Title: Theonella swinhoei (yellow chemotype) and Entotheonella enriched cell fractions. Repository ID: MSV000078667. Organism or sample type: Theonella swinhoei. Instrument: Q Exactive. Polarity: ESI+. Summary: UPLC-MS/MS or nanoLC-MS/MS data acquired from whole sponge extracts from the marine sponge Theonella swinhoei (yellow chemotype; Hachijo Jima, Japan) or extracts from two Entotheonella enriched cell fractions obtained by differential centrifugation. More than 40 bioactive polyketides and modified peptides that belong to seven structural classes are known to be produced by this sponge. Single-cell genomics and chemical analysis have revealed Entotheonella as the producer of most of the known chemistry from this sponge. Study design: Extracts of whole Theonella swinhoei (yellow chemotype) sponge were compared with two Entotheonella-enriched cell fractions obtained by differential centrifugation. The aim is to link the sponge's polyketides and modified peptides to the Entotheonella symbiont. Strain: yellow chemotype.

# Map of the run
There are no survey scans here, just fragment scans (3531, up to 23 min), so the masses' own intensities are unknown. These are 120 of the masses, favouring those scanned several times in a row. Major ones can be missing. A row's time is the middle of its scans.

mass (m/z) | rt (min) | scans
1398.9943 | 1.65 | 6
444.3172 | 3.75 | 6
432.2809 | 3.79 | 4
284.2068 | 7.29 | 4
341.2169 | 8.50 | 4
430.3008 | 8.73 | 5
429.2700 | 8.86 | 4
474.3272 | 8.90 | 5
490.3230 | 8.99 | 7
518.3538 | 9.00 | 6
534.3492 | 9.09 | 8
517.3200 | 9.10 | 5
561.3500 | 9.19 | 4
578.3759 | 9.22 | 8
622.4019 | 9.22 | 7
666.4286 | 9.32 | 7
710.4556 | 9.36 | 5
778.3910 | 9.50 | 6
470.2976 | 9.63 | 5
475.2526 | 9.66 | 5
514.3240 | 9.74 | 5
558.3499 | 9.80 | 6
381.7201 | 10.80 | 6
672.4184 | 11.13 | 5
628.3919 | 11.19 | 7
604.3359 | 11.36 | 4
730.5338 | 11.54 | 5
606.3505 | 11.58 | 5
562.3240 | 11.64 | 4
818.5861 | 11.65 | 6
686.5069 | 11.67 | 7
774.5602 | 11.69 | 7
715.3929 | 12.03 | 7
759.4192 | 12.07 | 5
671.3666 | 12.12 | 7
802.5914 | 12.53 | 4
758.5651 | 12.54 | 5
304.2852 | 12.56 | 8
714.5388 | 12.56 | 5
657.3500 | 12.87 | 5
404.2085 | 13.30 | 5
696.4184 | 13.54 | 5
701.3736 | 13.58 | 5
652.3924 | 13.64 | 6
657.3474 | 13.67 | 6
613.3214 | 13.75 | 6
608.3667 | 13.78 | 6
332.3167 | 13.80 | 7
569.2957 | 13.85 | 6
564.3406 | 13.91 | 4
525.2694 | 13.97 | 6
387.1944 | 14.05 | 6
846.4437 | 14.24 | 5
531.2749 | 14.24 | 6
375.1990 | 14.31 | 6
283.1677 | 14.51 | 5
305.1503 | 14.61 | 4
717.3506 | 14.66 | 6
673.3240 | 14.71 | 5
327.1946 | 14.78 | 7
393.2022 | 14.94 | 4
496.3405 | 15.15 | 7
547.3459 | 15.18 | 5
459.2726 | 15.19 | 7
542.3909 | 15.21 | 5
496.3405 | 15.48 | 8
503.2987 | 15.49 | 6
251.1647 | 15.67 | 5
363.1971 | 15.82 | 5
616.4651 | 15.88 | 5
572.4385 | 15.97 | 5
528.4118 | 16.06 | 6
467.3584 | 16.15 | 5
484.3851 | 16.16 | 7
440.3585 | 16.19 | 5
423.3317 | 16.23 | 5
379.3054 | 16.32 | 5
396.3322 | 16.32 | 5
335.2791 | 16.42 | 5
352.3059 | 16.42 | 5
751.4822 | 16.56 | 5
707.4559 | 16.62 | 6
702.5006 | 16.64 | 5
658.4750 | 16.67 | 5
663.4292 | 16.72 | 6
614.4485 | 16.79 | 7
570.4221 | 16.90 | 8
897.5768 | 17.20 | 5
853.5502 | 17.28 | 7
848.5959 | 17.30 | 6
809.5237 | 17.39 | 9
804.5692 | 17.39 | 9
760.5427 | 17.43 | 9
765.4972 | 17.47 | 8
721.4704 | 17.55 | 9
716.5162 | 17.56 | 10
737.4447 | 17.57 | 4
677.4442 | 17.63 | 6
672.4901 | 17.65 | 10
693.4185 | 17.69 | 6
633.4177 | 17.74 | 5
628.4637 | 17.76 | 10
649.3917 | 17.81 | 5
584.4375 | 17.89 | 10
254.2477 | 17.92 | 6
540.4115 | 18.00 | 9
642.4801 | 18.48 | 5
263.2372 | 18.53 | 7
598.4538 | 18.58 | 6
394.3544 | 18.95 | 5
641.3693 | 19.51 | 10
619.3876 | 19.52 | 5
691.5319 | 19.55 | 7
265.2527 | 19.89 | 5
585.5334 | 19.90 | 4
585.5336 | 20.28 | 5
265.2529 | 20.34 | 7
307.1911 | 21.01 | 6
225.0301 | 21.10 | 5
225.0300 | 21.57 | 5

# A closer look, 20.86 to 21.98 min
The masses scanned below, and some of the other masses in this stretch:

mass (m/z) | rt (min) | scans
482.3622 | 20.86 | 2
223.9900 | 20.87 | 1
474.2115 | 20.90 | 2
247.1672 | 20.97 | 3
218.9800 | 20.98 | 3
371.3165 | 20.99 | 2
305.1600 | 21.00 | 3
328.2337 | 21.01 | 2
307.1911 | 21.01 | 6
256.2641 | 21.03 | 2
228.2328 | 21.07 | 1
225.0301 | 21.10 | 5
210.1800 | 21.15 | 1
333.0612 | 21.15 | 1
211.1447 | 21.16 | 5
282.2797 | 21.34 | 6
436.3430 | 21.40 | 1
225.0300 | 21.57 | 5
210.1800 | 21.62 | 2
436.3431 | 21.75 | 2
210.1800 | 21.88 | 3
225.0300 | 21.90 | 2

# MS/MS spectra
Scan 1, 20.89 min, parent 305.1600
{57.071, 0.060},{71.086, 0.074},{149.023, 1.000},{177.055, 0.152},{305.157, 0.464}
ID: Best ion formula, uncertain: C14H25O7+. (p = 0.51).
Assigned peaks: 57.071: C4H9+ | 71.086: C5H11+ | 149.023: C8H5O3+

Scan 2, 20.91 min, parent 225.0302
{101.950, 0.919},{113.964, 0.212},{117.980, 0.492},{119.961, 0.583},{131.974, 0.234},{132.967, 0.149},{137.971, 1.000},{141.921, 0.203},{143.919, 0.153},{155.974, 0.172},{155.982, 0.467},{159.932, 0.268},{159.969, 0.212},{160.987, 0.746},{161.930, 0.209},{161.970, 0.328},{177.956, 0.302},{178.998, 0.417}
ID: Likely inorganic or metal-containing ion. (p = 0.80)

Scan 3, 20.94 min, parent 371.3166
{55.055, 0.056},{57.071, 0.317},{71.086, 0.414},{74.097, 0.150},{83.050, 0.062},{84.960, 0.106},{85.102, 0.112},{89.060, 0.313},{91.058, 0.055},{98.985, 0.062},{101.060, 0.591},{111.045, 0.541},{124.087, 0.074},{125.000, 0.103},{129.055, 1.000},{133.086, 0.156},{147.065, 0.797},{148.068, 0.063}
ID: [M+H]+ of C22H42O4, probably Di(2-ethylhexyl) adipate, CCCCC(CC)COC(=O)CCCCC(=O)OCC(CC)CCCC. (p = 0.86). Class: Fatty Acyls.
Possible structures for C22H42O4 [M+H]+ (probability): Di(2-ethylhexyl) adipate, CCCCC(CC)COC(=O)CCCCC(=O)OCC(CC)CCCC: 86% | other: 14%
Assigned peaks: 55.055: C4H7+ | 57.071: C4H9+ (piece *CCCC) | 71.086: C5H11+ | 83.050: C5H7O+ | 85.102: C6H13+ | 101.060: C5H9O2+ | 111.045: C6H7O2+ | 129.055: C6H9O3+ | 147.065: C6H11O4+

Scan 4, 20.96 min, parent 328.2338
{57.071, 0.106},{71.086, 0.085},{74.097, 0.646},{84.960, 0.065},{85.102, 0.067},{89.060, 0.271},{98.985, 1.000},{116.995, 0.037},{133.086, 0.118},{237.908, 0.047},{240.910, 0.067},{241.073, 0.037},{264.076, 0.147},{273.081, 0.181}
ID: Best ion formula, uncertain: C14H34NO7+. Much of the strong signal is not assigned to this ion.

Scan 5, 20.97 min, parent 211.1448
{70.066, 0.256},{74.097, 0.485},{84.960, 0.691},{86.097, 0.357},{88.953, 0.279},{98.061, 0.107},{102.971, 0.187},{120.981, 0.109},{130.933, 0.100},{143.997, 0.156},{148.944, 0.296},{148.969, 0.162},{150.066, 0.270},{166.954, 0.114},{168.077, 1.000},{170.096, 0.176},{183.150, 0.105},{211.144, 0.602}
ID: C11H19N2O2+; most likely C11H18N2O2 as [M+H]+. No structure assigned. Much of the strong signal is not assigned to this ion.

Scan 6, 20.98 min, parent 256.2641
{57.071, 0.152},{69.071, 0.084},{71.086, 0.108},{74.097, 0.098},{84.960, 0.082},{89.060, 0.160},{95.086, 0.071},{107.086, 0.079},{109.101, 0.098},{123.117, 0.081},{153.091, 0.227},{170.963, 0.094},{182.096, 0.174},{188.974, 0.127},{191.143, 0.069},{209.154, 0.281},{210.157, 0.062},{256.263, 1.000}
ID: Best ion formula, uncertain: C16H34NO+. The call may need more than this one scan.

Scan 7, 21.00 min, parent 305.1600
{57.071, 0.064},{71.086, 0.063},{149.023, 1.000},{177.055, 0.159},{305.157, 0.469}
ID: Best ion formula, uncertain: C14H25O7+. (p = 0.51).
Assigned peaks: 57.071: C4H9+ | 71.086: C5H11+ | 149.023: C8H5O3+

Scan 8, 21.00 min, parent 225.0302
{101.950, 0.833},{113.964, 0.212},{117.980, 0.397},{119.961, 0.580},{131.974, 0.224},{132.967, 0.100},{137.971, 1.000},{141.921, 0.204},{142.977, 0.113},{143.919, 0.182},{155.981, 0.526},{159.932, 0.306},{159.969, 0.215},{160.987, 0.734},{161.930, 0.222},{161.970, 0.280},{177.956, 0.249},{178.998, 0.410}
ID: Likely inorganic or metal-containing ion. (p = 0.80)

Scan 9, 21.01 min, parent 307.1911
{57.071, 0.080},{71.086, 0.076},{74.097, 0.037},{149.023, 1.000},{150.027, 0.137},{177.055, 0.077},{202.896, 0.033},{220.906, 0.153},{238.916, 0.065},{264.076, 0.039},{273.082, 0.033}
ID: C18H27O4+; most likely C18H26O4 as [M+H]+. No structure assigned. (p = 0.99). Class: Benzene and substituted derivatives.
Assigned peaks: 57.071: C4H9+ | 71.086: C5H11+ | 149.023: C8H5O3+ | 177.055: C10H9O3+

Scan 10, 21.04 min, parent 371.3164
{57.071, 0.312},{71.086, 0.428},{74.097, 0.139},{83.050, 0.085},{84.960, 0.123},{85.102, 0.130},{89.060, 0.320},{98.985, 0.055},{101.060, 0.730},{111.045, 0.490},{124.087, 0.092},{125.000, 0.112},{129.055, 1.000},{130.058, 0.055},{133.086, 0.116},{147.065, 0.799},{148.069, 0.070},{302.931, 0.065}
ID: [M+H]+ of C22H42O4, probably Di(2-ethylhexyl) adipate, CCCCC(CC)COC(=O)CCCCC(=O)OCC(CC)CCCC. (p = 0.86). Class: Fatty Acyls.
Possible structures for C22H42O4 [M+H]+ (probability): Di(2-ethylhexyl) adipate, CCCCC(CC)COC(=O)CCCCC(=O)OCC(CC)CCCC: 86% | other: 14%
Assigned peaks: 57.071: C4H9+ (piece *CCCC) | 71.086: C5H11+ | 83.050: C5H7O+ | 85.102: C6H13+ | 101.060: C5H9O2+ | 111.045: C6H7O2+ | 129.055: C6H9O3+ | 147.065: C6H11O4+

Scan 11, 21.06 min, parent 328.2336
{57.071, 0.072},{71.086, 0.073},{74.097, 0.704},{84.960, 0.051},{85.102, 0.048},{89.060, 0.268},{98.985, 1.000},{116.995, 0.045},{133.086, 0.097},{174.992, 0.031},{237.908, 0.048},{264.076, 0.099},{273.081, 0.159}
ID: Best ion formula, uncertain: C14H34NO7+. Much of the strong signal is not assigned to this ion.

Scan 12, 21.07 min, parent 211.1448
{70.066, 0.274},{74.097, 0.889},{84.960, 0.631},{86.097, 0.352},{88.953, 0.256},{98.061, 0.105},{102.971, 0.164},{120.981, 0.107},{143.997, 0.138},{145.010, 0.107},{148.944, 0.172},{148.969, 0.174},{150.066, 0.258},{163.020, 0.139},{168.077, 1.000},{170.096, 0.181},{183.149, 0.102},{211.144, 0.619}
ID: C11H19N2O2+; most likely C11H18N2O2 as [M+H]+. No structure assigned. Much of the strong signal is not assigned to this ion.

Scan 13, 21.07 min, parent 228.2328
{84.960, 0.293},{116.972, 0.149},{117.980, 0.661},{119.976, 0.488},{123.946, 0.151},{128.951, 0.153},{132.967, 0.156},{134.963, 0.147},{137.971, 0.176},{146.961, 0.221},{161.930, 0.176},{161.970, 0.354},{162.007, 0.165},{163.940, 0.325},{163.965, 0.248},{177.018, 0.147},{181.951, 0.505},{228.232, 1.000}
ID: Best ion formula, uncertain: C14H30NO+. The call may need more than this one scan. Much of the strong signal is not assigned to this ion.

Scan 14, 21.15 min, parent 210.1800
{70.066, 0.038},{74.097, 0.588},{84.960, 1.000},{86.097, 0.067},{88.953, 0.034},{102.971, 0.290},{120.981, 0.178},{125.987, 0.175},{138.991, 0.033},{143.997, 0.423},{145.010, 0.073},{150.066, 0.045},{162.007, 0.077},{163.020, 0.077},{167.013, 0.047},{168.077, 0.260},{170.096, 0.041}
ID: Small ions: 74.097 C4H12N+.

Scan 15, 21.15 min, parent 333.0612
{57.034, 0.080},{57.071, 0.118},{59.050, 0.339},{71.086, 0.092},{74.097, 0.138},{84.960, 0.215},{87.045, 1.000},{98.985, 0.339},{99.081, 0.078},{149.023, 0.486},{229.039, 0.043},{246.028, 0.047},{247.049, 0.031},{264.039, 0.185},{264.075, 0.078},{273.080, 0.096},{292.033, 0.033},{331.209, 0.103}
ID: Best ion formula, uncertain: C16H13O8+. (p = 0.62).
Assigned peaks: 57.034: C3H5O+ | 87.045: C4H7O2+ | 149.023: C8H5O3+

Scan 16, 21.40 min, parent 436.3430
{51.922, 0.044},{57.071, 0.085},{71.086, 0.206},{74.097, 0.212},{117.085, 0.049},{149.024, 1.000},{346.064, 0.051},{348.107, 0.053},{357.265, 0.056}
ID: Ion formula C26H46NO4+; adduct and structure open. (p = 1.00). Class: Benzene and substituted derivatives.
Assigned peaks: 57.071: C4H9+ | 71.086: C5H11+ | 149.024: C8H5O3+

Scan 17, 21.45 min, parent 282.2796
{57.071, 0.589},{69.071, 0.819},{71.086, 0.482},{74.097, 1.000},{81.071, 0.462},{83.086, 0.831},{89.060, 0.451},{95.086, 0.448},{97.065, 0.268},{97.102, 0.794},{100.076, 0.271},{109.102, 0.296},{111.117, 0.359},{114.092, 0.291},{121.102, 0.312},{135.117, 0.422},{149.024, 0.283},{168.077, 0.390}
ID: C18H36NO+; most likely C18H35NO as [M+H]+. No structure assigned. (p = 0.71). Class: Fatty Acyls.
Assigned peaks: 57.071: C4H9+ | 69.071: C5H9+ | 71.086: C5H11+ | 74.097: C4H12N+ | 81.071: C6H9+ | 83.086: C6H11+ | 95.086: C7H11+ | 97.065: C6H9O+ | 97.102: C7H13+ | 100.076: C5H10NO+ | 109.102: C8H13+ | 111.117: C8H15+ | 114.092: C6H12NO+ | 121.102: C9H13+ | 135.117: C10H15+

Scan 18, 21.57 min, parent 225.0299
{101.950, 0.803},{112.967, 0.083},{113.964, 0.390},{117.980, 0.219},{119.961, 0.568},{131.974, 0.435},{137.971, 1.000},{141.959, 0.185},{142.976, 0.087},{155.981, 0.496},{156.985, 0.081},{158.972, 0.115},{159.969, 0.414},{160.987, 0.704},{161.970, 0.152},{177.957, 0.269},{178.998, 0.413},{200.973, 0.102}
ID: Likely inorganic or metal-containing ion. (p = 0.80)

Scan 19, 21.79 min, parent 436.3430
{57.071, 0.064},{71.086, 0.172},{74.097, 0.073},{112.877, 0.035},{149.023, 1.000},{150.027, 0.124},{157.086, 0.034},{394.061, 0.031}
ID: C26H46NO4+; most likely C26H42O4 as [M+NH4]+. No structure assigned. (p = 0.92). Class: Benzene and substituted derivatives.
Assigned peaks: 57.071: C4H9+ | 71.086: C5H11+ | 149.023: C8H5O3+

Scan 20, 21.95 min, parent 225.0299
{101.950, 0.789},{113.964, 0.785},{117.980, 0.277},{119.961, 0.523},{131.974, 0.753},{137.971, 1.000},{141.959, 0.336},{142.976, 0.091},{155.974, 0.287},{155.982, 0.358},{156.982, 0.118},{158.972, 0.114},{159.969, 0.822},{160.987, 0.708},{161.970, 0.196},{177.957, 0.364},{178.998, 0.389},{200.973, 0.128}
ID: Likely inorganic or metal-containing ion. (p = 0.80)

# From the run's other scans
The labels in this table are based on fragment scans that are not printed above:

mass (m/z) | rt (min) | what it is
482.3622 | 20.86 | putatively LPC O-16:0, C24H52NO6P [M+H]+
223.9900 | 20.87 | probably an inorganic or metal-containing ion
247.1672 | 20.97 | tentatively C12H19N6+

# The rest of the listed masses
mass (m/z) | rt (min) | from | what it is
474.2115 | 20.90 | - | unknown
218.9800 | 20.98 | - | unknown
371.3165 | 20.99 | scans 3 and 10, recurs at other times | likely Di(2-ethylhexyl) adipate, C22H42O4 [M+H]+, usually a lab contaminant (perhaps background, or a peak's tail)
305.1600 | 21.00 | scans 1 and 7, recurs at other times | tentatively C14H25O7+ (perhaps background, or a peak's tail)
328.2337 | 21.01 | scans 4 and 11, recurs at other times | tentatively C14H34NO7+ (the spectrum may be mixed) (perhaps background, or a peak's tail)
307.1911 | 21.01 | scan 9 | probably C18H26O4 [M+H]+
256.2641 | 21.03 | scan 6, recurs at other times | tentatively C16H34NO+ (perhaps background, or a peak's tail)
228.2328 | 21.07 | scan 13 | tentatively C14H30NO+ (the spectrum may be mixed)
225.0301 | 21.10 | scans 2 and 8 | probably an inorganic or metal-containing ion
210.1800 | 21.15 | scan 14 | unknown
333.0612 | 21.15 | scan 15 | tentatively C16H13O8+
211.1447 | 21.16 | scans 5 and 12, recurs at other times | probably C11H18N2O2 [M+H]+ (the spectrum may be mixed) (perhaps background, or a peak's tail)
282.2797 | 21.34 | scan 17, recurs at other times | probably C18H35NO [M+H]+ (perhaps background, or a peak's tail)
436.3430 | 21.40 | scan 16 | C26H46NO4+
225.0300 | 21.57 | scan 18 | probably an inorganic or metal-containing ion
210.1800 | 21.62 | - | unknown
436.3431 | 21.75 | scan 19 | probably C26H42O4 [M+NH4]+
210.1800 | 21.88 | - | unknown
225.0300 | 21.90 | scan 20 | probably an inorganic or metal-containing ion